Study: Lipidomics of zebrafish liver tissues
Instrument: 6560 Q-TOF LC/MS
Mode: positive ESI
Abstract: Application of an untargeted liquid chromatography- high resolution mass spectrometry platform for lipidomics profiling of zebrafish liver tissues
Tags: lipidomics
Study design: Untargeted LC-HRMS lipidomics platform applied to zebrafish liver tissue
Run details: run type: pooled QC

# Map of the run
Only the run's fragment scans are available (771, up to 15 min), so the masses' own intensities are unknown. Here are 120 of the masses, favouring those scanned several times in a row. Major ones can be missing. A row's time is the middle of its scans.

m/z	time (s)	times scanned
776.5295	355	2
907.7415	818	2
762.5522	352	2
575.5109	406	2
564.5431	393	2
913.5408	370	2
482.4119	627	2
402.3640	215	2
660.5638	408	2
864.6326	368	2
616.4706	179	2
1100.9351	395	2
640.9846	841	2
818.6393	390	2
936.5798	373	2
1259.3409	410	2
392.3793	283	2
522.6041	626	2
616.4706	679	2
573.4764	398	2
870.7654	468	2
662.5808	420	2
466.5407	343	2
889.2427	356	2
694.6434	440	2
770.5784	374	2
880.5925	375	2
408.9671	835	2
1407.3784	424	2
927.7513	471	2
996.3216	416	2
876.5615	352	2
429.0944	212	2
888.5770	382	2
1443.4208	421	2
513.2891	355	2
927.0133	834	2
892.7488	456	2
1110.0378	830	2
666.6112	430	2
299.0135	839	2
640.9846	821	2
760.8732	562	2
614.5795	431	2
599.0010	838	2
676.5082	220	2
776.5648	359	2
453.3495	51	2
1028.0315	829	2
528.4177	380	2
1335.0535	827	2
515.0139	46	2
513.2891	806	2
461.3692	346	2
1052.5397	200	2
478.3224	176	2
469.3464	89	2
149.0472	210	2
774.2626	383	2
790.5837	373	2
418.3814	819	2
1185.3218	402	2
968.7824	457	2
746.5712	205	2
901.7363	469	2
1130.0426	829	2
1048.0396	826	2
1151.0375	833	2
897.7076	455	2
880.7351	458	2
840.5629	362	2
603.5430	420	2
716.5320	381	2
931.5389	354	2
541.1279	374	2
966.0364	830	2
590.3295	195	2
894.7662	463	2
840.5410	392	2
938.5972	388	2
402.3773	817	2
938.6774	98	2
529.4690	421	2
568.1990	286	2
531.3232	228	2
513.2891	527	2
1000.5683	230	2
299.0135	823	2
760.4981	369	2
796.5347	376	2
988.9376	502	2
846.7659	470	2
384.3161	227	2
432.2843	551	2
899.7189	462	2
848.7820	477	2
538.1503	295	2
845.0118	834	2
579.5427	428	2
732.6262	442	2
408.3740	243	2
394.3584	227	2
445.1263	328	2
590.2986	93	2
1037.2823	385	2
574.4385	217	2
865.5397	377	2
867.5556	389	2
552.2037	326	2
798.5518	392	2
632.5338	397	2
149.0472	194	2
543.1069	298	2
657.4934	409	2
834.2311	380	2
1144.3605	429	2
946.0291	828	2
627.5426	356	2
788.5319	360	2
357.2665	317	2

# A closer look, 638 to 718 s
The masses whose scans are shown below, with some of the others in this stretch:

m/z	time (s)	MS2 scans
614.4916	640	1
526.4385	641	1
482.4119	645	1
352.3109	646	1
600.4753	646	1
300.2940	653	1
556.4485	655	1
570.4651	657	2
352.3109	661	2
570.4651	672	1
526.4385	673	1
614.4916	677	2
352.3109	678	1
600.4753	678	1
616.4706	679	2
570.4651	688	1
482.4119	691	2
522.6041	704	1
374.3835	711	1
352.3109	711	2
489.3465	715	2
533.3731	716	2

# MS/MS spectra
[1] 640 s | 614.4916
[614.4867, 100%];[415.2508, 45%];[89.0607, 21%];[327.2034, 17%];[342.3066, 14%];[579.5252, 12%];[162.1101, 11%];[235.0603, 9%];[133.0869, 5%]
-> Ion formula probably C31H68NO10+. A better scan would help confirm this.

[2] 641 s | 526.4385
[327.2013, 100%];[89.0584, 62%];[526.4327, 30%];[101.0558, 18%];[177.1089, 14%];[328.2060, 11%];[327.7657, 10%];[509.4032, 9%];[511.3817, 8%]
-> Ion formula probably C27H60NO8+. A better scan would help confirm this.

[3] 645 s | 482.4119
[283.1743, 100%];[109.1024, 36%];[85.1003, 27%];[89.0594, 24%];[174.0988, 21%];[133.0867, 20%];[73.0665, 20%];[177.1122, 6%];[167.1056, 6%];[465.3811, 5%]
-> Fragments with one fitting formula: 133.0867 C6H13O3+, 89.0594 C4H9O2+, 85.1003 C6H13+. Often a marker: 133.0867 (polyethylene glycol unit), 89.0594 (polyethylene glycol unit); isomers are possible. No formula scored well. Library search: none.

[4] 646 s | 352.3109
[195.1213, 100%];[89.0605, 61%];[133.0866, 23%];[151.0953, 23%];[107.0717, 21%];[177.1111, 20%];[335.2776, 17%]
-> Ion formula probably C18H42NO5+. A better scan would help confirm this. Confidence 0.64.
Ranked candidates for C18H38O5 [M+NH4]+:
2-[2-[2-(2-decoxyethoxy)ethoxy]ethoxy]ethanol, CCCCCCCCCCOCCOCCOCCOCCO (0.34)
other (0.66)
Peaks:
m/z 151.0953 C6H15O4+
m/z 195.1213 C8H19O5+
m/z 335.2776 C18H39O5+

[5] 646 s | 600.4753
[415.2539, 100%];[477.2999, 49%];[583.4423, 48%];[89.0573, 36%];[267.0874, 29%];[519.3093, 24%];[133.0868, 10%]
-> Mass differences fit NH3 to 583.4423. Fragments with one fitting formula: 133.0868 C6H13O3+. No formula scored well. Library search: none.

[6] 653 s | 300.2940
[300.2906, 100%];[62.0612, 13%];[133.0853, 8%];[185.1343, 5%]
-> Ion formula probably C18H38NO2+. A better scan would help confirm this.

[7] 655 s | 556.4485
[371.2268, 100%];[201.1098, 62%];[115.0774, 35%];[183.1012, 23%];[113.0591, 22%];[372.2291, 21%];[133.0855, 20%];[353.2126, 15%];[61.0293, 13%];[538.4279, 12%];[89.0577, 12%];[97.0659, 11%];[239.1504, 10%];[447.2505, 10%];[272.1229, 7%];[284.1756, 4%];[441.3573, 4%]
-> [M+NH4]+ of C28H58O9; a weak lead is Octaethylene glycol monododecyl ether, CCCCCCCCCCCCOCCOCCOCCOCCOCCOCCOCCOCCO or something close to it. Confidence 0.51.
Peaks:
m/z 61.0293 C2H5O2+
m/z 113.0591 C6H9O2+
m/z 133.0855 C6H13O3+
m/z 183.1012 C10H15O3+
m/z 239.1504 C13H21NO3+•
m/z 371.2268 C16H35O9+
m/z 441.3573 C26H49O5+
m/z 538.4279 C28H60NO8+

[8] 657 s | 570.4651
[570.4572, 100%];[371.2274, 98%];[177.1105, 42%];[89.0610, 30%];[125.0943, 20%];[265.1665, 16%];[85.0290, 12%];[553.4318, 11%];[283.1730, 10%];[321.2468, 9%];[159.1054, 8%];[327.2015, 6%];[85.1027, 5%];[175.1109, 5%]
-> C29H64NO9+; most likely C29H60O9 as [M+NH4]+. No structure assigned. Confidence 0.94.
Ranked candidates for C29H60O9 [M+NH4]+:
CCCCCCCCCCCC(C)OCCOCCOCCOCCOCCOCCOCCOCCO (0.10)
CCCCCCCCCCCCCOCCOCCOCCOCCOCCOCCOCCOCCO (0.10)
CC(C)CCCCCCCCCCOCCOCCOCCOCCOCCOCCOCCOCCO (0.03)
other (0.77)
Peaks:
m/z 85.0290 C4H5O2+
m/z 175.1109 C12H15O+
m/z 265.1665 C15H23NO3+•
m/z 283.1730 C12H27O7+
m/z 327.2015 C14H31O8+
m/z 371.2274 C16H35O9+
m/z 553.4318 C29H61O9+
m/z 570.4572 C29H64NO9+ precursor

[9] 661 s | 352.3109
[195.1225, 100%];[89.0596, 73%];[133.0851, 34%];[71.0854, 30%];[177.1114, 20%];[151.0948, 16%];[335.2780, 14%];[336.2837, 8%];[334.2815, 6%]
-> C18H42NO5+; most likely C18H38O5 as [M+NH4]+. No structure assigned. Confidence 0.88. Class: Organooxygen compounds. A better scan would help confirm this.
Ranked candidates for C18H38O5 [M+NH4]+:
2-[2-[2-(2-decan-2-yloxyethoxy)ethoxy]ethoxy]ethanol, CCCCCCCCC(C)OCCOCCOCCOCCO (0.17)
2-[2-[2-(2-decoxyethoxy)ethoxy]ethoxy]ethanol, CCCCCCCCCCOCCOCCOCCOCCO (0.07)
2-[2-[2-(2-decan-3-yloxyethoxy)ethoxy]ethoxy]ethanol, CCCCCCCC(CC)OCCOCCOCCOCCO (0.03)
2-[2-[2-(2-decan-5-yloxyethoxy)ethoxy]ethoxy]ethanol, CCCCCC(CCCC)OCCOCCOCCOCCO (0.03)
other (0.70)
Peaks:
m/z 71.0854 C5H11+
m/z 195.1225 C8H19O5+
m/z 335.2780 C18H39O5+

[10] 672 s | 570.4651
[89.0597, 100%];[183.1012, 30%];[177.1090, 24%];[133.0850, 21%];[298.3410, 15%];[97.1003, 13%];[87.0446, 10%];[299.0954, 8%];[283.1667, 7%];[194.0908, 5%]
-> Ion formula probably C29H64NO9+. A better scan would help confirm this. Confidence 0.73.
Ranked candidates for C29H60O9 [M+NH4]+:
CCCCCCCCCCCC(C)OCCOCCOCCOCCOCCOCCOCCOCCO (0.16)
CCCCCCCCCCCCCOCCOCCOCCOCCOCCOCCOCCOCCO (0.09)
other (0.75)
Peaks:
m/z 87.0446 C4H7O2+
m/z 89.0597 C4H9O2+
m/z 97.1003 C7H13+
m/z 133.0850 C6H13O3+
m/z 183.1012 C10H15O3+

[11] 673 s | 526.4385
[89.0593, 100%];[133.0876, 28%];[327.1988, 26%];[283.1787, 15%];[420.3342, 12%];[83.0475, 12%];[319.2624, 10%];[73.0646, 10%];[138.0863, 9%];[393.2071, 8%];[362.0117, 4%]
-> Composition C27H60NO8+; not identified further. Confidence 0.98.
Peaks:
m/z 73.0646 C4H9O+
m/z 327.1988 C14H31O8+

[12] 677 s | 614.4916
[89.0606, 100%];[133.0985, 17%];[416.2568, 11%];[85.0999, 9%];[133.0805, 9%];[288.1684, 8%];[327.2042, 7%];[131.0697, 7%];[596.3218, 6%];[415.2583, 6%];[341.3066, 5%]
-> Ion formula probably C31H68NO10+. A better scan would help confirm this. Confidence 0.71.
Ranked candidates for C31H64O10 [M+NH4]+:
CCCCCCCCCCCCCOCCOCCOCCOCCOCCOCCOCCOCCOCCO (0.24)
other (0.76)
Peaks:
m/z 89.0606 C4H9O2+
m/z 131.0697 C6H11O3+

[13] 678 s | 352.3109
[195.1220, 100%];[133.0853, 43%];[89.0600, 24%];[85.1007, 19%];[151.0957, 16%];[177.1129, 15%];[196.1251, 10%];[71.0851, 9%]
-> Fragments with one fitting formula: 89.0600 C4H9O2+, 85.1007 C6H13+, 71.0851 C5H11+. Often a marker: 89.0600 (polyethylene glycol unit); isomers are possible. No formula scored well. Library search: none.

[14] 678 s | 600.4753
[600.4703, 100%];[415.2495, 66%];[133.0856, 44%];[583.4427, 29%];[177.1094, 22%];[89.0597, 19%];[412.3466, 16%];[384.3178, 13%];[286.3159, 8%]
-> Ion formula probably C30H66NO10+. A better scan would help confirm this.

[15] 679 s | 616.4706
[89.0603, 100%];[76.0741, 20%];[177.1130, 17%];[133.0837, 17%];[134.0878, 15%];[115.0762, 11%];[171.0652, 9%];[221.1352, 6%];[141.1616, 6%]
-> C30H66NO11+; most likely C30H62O11 as [M+NH4]+. No structure assigned. Confidence 0.71.
Ranked candidates for C30H62O11 [M+NH4]+:
CCCCCCCCCCOCCOCCOCCOCCOCCOCCOCCOCCOCCOCCO (0.29)
other (0.71)
Peaks:
m/z 89.0603 C4H9O2+
m/z 115.0762 C6H11O2+
m/z 171.0652 C8H11O4+
m/z 177.1130 C8H17O4+

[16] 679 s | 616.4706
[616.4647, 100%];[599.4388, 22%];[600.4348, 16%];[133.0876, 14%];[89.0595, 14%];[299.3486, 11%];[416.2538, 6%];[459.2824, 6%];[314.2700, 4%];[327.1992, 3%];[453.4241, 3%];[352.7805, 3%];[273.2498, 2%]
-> Ion formula probably C30H66NO11+. A better scan would help confirm this. Confidence 0.67.
Peaks:
m/z 89.0595 C4H9O2+
m/z 314.2700 C18H36NO3+
m/z 327.1992 C14H31O8+
m/z 459.2824 C20H43O11+
m/z 599.4388 C30H63O11+
m/z 600.4348 C29H62NO11+
m/z 616.4647 C30H66NO11+ precursor

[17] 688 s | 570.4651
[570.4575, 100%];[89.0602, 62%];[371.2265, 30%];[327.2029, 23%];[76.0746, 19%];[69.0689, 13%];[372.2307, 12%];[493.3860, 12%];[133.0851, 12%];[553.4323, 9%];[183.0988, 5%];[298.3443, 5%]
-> Mass differences fit NH3 to 553.4323. Fragments with one fitting formula: 89.0602 C4H9O2+, 76.0746 C3H10NO+, 69.0689 C5H9+. Often a marker: 89.0602 (polyethylene glycol unit); isomers are possible. No formula scored well. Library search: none.

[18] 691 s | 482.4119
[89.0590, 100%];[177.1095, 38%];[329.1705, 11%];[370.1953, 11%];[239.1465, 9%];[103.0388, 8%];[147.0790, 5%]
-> C25H56NO7+; most likely C25H52O7 as [M+NH4]+. No structure assigned. A better scan would help confirm this. Confidence 0.76.
Ranked candidates for C25H52O7 [M+NH4]+:
CCCCCCCCCCCCCOCCOCCOCCOCCOCCOCCO (0.16)
CCCCCCCCCCCC(C)OCCOCCOCCOCCOCCOCCO (in silico) (0.07)
other (0.77)
Peaks:
m/z 103.0388 C4H7O3+

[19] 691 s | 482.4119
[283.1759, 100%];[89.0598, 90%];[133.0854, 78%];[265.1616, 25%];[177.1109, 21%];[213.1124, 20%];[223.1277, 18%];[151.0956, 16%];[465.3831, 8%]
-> C25H56NO7+; most likely C25H52O7 as [M+NH4]+. No structure assigned. Confidence 0.90.
Ranked candidates for C25H52O7 [M+NH4]+:
CCCCCCCCCCCCCOCCOCCOCCOCCOCCOCCO (0.28)
CCCCCCCCCCCC(C)OCCOCCOCCOCCOCCOCCO (in silico) (0.06)
other (0.66)
Peaks:
m/z 151.0956 C6H15O4+
m/z 213.1124 C11H17O4+
m/z 283.1759 C12H27O7+

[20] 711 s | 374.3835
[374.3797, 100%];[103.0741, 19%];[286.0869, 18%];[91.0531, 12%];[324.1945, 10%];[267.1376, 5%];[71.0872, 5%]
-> Ion formula probably C26H48N+. A better scan would help confirm this.

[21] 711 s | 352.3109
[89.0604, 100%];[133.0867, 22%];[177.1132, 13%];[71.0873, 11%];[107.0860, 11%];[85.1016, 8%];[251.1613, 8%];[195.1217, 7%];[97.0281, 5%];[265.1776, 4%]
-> [M+NH4]+ of C18H38O5; a weak lead is 2-[2-[2-(2-decoxyethoxy)ethoxy]ethoxy]ethanol, CCCCCCCCCCOCCOCCOCCOCCO or something close to it. Confidence 0.52. Class: Organooxygen compounds.
Ranked candidates for C18H38O5 [M+NH4]+:
2-[2-[2-(2-decoxyethoxy)ethoxy]ethoxy]ethanol, CCCCCCCCCCOCCOCCOCCOCCO (0.34)
2-[2-[2-[2-(8-methylnonoxy)ethoxy]ethoxy]ethoxy]ethanol, CC(C)CCCCCCCOCCOCCOCCOCCO (0.08)
other (0.58)
Peaks:
m/z 85.1016 C6H13+
m/z 97.0281 C5H5O2+
m/z 107.0860 C8H11+
m/z 195.1217 C8H19O5+

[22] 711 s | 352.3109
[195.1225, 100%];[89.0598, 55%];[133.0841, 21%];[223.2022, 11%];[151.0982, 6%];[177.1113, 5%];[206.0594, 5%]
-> [M+NH4]+ of C18H38O5; a weak lead is 2-[2-[2-(2-decoxyethoxy)ethoxy]ethoxy]ethanol, CCCCCCCCCCOCCOCCOCCOCCO or something close to it. Confidence 0.52. Class: Organooxygen compounds. A better scan would help confirm this.
Peaks:
m/z 195.1225 C8H19O5+

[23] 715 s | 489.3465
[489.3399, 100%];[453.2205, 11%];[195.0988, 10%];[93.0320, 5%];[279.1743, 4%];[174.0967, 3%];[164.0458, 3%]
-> Ion formula probably C24H50NaO8+. Another ion of the same compound would help confirm this.

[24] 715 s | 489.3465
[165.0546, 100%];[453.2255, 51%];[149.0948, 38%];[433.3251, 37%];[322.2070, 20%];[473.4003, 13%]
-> Ion formula probably C24H50NaO8+. Another ion of the same compound would help confirm this. Confidence 0.71.
Peaks:
m/z 149.0948 C10H13O+
m/z 165.0546 C9H9O3+

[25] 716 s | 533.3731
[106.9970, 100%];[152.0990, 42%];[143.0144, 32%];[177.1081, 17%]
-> Ion formula probably C26H54NaO9+. Another ion of the same compound would help confirm this. Confidence 0.63.
Peaks:
m/z 106.9970 C2H3O5+

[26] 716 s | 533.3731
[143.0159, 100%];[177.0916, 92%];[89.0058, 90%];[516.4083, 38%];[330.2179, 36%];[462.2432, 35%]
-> Ion formula probably C26H54NaO9+. Another ion of the same compound would help confirm this.

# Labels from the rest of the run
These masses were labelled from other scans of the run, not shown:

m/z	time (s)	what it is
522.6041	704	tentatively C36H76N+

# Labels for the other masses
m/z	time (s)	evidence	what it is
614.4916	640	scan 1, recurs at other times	tentatively C31H68NO10+ (perhaps background, or a peak's tail)
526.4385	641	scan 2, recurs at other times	tentatively C27H60NO8+ (perhaps background, or a peak's tail)
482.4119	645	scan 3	not assigned
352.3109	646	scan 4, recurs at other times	tentatively C18H42NO5+ (perhaps background, or a peak's tail)
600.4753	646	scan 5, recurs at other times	not assigned (perhaps background, or a peak's tail)
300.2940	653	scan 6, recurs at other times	tentatively C18H38NO2+ (perhaps background, or a peak's tail)
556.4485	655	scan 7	tentatively Octaethylene glycol monododecyl ether or an isomer, C28H58O9 [M+NH4]+, usually a lab contaminant
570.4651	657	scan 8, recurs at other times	probably C29H60O9 [M+NH4]+ (perhaps background, or a peak's tail)
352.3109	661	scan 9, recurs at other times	probably C18H38O5 [M+NH4]+ (perhaps background, or a peak's tail)
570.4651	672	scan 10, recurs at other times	tentatively C29H64NO9+ (perhaps background, or a peak's tail)
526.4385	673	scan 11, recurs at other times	C27H60NO8+ (perhaps background, or a peak's tail)
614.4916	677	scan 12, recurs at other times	tentatively C31H68NO10+ (perhaps background, or a peak's tail)
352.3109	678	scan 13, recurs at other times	not assigned (perhaps background, or a peak's tail)
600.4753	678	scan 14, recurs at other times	tentatively C30H66NO10+ (perhaps background, or a peak's tail)
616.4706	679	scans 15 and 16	probably C30H62O11 [M+NH4]+
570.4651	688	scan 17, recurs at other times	not assigned (perhaps background, or a peak's tail)
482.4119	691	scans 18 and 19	probably C25H52O7 [M+NH4]+
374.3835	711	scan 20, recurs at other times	tentatively C26H48N+ (perhaps background, or a peak's tail)
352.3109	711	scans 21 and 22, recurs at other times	tentatively 2-[2-[2-(2-decoxyethoxy)ethoxy]ethoxy]ethanol or an isomer, C18H38O5 [M+NH4]+, usually a lab contaminant (perhaps background, or a peak's tail)
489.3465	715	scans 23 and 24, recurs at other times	tentatively C24H50NaO8+ (perhaps background, or a peak's tail)
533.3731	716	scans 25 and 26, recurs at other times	tentatively C26H54NaO9+ (perhaps background, or a peak's tail)